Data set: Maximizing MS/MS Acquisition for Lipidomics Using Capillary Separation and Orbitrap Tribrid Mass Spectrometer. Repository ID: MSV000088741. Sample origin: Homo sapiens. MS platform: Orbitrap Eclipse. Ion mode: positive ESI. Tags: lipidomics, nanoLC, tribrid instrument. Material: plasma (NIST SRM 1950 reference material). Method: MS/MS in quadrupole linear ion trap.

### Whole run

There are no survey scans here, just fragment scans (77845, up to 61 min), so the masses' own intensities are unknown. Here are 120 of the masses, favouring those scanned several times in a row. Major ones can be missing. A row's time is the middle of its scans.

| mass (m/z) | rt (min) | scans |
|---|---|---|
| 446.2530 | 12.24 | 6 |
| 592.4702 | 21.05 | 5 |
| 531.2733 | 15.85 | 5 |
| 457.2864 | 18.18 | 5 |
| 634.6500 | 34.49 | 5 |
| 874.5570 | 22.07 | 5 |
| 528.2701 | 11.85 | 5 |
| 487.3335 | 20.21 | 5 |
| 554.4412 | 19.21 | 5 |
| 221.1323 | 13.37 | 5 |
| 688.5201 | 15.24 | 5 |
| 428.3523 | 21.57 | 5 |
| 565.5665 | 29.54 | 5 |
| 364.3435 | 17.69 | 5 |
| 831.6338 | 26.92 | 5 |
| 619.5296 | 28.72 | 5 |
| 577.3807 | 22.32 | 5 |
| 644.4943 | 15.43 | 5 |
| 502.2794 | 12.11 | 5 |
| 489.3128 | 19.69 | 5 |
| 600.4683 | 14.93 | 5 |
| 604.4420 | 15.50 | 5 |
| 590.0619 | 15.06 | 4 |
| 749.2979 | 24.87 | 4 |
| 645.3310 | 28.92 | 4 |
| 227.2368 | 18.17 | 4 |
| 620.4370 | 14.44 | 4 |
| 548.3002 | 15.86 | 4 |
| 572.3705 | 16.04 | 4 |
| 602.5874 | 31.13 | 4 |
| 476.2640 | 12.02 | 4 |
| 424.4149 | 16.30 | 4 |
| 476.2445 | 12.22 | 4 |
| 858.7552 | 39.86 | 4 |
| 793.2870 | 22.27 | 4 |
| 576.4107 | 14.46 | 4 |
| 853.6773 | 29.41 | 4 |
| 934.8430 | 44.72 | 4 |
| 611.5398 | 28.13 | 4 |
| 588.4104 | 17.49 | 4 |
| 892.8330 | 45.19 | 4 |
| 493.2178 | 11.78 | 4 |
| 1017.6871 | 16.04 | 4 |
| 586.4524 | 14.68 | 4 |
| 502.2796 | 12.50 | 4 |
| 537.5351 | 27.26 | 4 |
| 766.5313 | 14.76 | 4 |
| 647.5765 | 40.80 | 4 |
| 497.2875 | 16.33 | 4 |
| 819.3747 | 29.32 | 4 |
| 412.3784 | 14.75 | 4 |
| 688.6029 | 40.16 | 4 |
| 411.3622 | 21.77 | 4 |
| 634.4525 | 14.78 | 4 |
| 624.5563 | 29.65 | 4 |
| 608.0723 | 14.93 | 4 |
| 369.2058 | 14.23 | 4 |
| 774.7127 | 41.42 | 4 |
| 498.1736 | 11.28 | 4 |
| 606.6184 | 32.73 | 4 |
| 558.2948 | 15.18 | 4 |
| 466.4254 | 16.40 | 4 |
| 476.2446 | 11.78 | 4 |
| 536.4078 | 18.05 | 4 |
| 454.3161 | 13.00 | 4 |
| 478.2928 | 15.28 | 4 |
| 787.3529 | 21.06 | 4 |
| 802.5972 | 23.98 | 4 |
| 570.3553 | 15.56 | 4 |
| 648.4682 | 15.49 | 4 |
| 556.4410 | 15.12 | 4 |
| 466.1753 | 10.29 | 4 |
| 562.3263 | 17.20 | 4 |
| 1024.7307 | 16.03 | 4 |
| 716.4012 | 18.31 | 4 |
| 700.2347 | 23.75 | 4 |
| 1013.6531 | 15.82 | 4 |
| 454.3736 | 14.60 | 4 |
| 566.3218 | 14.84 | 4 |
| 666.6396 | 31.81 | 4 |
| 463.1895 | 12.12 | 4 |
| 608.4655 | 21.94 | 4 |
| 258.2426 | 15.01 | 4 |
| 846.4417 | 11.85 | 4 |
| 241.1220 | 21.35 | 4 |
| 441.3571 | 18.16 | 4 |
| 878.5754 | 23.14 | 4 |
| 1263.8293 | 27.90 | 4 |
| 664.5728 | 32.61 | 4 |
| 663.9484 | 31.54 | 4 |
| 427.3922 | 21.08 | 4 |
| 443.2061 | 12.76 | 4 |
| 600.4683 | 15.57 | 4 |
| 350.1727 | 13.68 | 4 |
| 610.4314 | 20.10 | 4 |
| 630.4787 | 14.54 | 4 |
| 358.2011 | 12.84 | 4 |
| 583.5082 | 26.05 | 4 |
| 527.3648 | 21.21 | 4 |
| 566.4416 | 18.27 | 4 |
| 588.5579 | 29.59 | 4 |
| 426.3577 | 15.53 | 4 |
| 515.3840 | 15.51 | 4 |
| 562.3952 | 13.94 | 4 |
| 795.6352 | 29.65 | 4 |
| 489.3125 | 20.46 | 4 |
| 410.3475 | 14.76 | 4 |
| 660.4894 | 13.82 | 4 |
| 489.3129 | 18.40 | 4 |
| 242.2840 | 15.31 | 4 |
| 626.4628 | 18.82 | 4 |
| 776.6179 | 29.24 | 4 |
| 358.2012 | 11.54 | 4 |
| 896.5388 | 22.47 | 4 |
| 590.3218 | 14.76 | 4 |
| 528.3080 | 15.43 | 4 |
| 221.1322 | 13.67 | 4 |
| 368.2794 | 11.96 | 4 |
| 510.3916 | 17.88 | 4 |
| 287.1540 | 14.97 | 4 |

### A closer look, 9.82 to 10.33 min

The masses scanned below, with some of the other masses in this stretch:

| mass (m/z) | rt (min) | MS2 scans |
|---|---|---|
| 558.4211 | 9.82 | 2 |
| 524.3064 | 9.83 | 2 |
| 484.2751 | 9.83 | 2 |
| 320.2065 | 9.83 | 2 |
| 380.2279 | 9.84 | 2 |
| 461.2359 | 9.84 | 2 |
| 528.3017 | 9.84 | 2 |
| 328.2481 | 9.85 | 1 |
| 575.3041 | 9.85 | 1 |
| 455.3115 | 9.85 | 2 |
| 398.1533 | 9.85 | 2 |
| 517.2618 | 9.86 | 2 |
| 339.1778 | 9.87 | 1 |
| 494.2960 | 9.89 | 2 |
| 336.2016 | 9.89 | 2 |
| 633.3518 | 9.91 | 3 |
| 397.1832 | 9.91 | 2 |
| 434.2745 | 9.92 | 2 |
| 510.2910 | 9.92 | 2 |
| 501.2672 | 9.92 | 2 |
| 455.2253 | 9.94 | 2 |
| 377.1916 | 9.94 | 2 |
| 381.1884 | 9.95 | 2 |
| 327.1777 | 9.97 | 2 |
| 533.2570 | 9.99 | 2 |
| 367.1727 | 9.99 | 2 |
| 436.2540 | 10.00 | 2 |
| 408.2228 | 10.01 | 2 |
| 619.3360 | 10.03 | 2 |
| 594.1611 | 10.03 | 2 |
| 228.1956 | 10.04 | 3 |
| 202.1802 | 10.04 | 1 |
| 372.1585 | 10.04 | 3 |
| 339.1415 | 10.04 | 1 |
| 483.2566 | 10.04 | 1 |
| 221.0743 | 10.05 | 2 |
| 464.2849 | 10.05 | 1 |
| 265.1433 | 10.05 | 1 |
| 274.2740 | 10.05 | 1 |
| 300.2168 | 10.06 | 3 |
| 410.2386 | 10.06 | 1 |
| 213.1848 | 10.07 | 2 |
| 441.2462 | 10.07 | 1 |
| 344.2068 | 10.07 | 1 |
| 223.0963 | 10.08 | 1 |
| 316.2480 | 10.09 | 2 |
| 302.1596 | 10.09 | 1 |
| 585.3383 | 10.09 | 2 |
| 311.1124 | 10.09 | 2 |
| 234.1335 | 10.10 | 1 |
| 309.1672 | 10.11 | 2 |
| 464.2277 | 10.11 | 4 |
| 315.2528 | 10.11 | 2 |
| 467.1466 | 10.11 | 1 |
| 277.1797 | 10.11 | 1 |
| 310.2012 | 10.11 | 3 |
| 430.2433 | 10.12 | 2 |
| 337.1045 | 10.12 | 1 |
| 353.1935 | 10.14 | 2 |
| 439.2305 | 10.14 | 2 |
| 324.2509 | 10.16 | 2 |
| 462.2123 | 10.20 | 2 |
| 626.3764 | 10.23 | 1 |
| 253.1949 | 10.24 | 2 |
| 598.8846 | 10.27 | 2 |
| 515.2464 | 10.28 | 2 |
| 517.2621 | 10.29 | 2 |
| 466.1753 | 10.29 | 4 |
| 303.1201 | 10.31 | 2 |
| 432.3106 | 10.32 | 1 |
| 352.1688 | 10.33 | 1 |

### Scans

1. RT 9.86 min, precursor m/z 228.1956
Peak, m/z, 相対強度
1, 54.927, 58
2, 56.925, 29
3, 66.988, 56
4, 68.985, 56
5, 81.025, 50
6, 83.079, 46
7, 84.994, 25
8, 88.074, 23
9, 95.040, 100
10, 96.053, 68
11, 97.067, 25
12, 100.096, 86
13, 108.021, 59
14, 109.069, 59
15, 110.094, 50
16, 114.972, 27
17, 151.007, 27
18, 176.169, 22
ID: Ion formula probably C13H26NO2+. Much of the strong signal is not assigned to this ion.

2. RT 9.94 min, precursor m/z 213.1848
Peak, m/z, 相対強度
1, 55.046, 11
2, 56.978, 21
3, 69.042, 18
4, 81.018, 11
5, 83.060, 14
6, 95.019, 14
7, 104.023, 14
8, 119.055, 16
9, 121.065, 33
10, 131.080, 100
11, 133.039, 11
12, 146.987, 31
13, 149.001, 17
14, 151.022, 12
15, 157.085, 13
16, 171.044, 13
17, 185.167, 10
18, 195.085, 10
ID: Ion formula probably C13H25O2+.

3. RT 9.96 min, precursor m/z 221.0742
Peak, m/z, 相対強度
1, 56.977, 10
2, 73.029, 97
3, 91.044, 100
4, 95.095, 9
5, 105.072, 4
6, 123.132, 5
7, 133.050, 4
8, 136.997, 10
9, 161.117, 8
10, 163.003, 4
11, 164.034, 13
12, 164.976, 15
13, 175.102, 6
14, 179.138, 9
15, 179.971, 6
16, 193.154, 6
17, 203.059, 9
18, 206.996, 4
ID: Likely metal adduct ion. This scan alone may not settle the call. Confidence 0.95.

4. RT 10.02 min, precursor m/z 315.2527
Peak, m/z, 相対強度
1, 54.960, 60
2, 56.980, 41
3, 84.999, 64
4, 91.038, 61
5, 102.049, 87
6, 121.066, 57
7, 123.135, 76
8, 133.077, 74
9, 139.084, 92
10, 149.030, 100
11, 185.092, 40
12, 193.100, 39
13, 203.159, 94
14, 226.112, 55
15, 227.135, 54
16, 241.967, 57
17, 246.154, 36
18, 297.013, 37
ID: No confident match or formula.

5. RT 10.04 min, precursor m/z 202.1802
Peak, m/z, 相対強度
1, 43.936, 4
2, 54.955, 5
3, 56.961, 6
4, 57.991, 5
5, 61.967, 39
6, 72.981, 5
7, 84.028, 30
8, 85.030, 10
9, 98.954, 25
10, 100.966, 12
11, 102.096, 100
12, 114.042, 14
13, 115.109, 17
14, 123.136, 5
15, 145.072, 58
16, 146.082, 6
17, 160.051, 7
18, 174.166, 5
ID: Ion formula probably C11H24NO2+. Much of the strong signal is not assigned to this ion.

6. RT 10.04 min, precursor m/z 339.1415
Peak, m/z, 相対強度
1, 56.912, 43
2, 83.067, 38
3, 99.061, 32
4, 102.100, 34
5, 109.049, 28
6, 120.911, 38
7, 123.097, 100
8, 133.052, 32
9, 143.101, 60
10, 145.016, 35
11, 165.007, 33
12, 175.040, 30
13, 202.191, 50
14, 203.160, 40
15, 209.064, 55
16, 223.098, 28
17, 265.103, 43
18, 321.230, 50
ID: No annotation.

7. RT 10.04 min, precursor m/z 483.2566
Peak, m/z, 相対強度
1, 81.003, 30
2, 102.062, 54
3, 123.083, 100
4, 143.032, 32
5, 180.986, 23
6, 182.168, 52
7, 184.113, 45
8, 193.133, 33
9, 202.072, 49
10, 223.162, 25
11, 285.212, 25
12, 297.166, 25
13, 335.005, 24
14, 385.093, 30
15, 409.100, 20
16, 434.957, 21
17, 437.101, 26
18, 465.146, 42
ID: Not annotated.

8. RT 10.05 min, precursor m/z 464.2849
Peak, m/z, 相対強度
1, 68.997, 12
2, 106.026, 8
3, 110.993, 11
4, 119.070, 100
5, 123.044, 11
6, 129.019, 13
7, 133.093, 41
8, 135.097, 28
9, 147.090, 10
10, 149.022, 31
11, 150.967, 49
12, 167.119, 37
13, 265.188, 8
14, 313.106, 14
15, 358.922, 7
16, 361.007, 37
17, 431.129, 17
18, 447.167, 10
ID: No annotation.

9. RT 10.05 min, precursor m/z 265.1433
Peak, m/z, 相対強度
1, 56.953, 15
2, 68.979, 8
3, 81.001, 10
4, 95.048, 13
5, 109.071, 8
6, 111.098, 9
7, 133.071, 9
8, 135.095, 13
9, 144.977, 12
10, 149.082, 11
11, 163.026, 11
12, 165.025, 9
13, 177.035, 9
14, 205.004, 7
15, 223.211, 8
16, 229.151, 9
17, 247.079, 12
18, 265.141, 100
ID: Not annotated.

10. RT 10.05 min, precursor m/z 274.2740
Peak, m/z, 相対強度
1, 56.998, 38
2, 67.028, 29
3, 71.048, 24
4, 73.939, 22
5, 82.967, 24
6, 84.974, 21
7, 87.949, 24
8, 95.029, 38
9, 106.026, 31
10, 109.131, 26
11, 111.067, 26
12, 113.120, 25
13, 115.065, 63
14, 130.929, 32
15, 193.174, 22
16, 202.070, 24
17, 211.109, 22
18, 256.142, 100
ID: Ion formula probably C16H36NO2+.

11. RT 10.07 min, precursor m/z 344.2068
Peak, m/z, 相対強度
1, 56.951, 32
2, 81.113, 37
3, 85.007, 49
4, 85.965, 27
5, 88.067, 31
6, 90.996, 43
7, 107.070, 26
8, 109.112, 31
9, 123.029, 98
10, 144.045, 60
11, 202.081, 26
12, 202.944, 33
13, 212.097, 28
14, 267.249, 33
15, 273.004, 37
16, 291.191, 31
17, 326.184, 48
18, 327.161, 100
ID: Ion formula probably C17H30NO6+. Much of the strong signal is not assigned to this ion.

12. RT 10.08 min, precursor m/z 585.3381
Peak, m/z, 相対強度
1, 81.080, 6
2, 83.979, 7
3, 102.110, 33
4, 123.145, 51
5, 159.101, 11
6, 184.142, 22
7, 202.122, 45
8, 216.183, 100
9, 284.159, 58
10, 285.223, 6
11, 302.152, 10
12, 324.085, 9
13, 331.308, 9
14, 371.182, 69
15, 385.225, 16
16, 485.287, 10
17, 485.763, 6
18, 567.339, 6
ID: No confident match or formula.

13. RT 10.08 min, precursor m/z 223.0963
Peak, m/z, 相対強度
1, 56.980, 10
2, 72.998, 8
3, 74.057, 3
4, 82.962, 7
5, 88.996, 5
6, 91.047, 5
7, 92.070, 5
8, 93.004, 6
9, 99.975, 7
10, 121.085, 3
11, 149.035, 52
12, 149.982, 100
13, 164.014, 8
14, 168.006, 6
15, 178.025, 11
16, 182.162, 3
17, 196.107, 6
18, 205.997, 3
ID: Ion formula probably C12H15O4+. Much of the strong signal is not assigned to this ion.

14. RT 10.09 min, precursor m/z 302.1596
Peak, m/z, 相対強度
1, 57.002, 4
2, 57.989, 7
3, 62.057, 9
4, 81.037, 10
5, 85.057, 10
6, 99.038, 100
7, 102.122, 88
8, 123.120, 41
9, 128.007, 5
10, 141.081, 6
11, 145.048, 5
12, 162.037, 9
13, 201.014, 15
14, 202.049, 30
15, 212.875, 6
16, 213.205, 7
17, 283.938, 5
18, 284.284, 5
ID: Composition C14H24NO6+; not identified further. This scan alone may not settle the call. Much of the strong signal is not assigned to this ion.

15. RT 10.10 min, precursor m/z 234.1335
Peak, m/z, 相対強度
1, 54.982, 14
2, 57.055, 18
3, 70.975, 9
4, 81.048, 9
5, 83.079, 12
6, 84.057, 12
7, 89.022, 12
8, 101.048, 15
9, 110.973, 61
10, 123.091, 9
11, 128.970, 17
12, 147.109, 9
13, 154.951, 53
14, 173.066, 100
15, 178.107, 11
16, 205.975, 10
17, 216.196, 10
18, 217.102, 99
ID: No annotation.

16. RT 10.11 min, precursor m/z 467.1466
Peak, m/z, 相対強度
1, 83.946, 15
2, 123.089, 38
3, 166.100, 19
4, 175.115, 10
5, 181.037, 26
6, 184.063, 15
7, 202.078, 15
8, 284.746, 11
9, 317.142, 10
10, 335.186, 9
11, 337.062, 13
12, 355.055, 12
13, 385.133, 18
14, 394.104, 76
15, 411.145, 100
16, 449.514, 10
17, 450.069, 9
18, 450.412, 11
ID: Unassigned.

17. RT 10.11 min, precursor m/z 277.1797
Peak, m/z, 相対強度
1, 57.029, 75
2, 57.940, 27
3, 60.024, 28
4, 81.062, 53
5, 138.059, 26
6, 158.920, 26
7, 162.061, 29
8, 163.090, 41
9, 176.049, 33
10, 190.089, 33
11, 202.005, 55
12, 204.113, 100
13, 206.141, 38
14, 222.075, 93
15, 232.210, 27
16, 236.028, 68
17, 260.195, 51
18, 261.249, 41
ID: Ion formula probably C17H25O3+. Much of the strong signal is not assigned to this ion.

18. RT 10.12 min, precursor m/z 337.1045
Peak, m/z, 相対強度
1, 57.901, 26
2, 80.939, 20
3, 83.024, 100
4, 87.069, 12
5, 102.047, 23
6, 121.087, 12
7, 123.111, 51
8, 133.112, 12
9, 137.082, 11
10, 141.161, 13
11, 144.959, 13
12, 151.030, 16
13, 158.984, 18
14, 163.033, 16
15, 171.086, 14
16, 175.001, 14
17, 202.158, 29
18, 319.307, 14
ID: No confident match or formula.

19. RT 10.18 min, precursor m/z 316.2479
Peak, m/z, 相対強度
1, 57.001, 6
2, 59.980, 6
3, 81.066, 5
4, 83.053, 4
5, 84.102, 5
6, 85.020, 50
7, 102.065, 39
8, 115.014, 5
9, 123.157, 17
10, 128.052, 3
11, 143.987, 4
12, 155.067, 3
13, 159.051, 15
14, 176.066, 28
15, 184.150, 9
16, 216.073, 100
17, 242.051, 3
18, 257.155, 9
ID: Composition C17H34NO4+; not identified further. This scan alone may not settle the call. Much of the strong signal is not assigned to this ion.

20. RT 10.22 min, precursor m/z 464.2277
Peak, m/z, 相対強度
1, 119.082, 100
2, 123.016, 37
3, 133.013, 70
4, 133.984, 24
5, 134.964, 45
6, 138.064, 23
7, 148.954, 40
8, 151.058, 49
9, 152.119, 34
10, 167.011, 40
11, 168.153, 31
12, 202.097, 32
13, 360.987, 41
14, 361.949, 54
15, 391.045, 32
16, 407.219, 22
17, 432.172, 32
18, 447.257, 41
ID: Composition C24H34NO8+; not identified further. This scan alone may not settle the call. Much of the strong signal is not assigned to this ion.

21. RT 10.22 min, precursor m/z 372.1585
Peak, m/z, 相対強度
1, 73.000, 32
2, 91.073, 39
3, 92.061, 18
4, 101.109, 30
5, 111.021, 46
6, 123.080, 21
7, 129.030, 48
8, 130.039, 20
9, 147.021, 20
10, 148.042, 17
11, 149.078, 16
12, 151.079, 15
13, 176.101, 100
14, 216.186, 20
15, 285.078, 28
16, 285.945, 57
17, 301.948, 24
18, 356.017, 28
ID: No annotation.

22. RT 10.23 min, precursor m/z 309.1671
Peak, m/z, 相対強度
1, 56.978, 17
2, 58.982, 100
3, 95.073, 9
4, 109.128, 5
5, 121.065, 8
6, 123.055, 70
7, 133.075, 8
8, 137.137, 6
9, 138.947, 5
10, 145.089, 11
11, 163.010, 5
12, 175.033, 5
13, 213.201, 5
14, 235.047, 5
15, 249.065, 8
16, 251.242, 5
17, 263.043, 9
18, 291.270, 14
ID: Tentative formulas, best first: C13H29N2O2S2+, score 0.11.

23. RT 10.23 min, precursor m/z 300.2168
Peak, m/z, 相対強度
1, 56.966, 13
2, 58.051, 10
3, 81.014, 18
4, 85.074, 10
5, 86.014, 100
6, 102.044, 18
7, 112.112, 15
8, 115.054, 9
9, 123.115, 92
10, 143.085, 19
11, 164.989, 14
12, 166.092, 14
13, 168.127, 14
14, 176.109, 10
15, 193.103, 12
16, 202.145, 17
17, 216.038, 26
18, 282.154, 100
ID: Ion formula probably C16H30NO4+. Much of the strong signal is not assigned to this ion.

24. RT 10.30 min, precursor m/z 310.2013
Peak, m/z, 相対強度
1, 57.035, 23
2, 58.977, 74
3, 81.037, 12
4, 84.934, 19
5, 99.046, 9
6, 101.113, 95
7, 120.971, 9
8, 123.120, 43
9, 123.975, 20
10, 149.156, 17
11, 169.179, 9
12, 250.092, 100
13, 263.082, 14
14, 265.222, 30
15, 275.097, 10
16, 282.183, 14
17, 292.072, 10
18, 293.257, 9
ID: Ion formula probably C17H28NO4+. Much of the strong signal is not assigned to this ion.

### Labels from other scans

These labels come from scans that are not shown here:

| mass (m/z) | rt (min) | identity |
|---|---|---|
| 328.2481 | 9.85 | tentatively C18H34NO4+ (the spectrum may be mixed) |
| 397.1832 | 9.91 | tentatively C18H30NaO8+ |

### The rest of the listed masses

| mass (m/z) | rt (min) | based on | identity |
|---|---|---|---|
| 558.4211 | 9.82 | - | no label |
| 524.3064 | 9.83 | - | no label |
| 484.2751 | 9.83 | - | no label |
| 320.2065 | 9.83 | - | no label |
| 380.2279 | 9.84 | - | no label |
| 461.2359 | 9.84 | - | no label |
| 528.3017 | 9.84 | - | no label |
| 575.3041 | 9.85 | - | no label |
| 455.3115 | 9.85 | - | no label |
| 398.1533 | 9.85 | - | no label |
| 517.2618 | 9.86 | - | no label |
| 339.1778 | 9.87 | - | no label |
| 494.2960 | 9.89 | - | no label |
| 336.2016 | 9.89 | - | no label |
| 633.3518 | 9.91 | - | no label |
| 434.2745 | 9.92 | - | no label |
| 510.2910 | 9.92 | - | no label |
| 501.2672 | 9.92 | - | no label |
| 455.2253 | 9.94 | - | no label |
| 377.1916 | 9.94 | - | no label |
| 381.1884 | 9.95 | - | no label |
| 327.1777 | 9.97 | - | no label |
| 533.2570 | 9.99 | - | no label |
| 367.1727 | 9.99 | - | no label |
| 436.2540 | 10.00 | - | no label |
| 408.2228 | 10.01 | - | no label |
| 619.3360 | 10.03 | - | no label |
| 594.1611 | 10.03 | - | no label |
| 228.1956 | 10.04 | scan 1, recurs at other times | tentatively C13H26NO2+ (the spectrum may be mixed) (perhaps background, or a peak's tail) |
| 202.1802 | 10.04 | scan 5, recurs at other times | tentatively C11H24NO2+ (the spectrum may be mixed) (perhaps background, or a peak's tail) |
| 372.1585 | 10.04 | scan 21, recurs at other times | no label (perhaps background, or a peak's tail) |
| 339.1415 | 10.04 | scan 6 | no label |
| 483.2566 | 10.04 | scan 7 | no label |
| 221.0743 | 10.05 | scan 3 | probably a metal adduct ion |
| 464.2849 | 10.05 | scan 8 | no label |
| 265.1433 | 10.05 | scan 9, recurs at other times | no label (perhaps background, or a peak's tail) |
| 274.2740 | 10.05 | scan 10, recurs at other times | tentatively C16H36NO2+ (perhaps background, or a peak's tail) |
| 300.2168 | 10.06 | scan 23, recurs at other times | tentatively C16H30NO4+ (the spectrum may be mixed) (perhaps background, or a peak's tail) |
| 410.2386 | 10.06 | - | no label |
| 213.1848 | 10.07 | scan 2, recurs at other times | tentatively C13H25O2+ (perhaps background, or a peak's tail) |
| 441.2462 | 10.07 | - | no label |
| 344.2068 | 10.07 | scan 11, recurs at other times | tentatively C17H30NO6+ (the spectrum may be mixed) (perhaps background, or a peak's tail) |
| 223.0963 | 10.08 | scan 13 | tentatively C12H15O4+ (the spectrum may be mixed) |
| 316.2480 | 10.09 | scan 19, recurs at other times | probably C17H34NO4+ (the spectrum may be mixed) (perhaps background, or a peak's tail) |
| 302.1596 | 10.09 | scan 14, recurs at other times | probably C14H24NO6+ (the spectrum may be mixed) (perhaps background, or a peak's tail) |
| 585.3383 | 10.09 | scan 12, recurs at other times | no label (perhaps background, or a peak's tail) |
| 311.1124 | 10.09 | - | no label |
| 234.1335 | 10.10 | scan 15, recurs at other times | no label (perhaps background, or a peak's tail) |
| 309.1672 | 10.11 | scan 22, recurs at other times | no label (perhaps background, or a peak's tail) |
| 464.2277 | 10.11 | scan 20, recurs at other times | probably C24H34NO8+ (the spectrum may be mixed) (perhaps background, or a peak's tail) |
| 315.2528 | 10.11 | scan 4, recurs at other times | no label (perhaps background, or a peak's tail) |
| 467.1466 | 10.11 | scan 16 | no label |
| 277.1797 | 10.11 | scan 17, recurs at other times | tentatively C17H25O3+ (the spectrum may be mixed) (perhaps background, or a peak's tail) |
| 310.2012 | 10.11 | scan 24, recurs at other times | tentatively C17H28NO4+ (the spectrum may be mixed) (perhaps background, or a peak's tail) |
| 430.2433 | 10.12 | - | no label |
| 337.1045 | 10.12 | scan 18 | no label |
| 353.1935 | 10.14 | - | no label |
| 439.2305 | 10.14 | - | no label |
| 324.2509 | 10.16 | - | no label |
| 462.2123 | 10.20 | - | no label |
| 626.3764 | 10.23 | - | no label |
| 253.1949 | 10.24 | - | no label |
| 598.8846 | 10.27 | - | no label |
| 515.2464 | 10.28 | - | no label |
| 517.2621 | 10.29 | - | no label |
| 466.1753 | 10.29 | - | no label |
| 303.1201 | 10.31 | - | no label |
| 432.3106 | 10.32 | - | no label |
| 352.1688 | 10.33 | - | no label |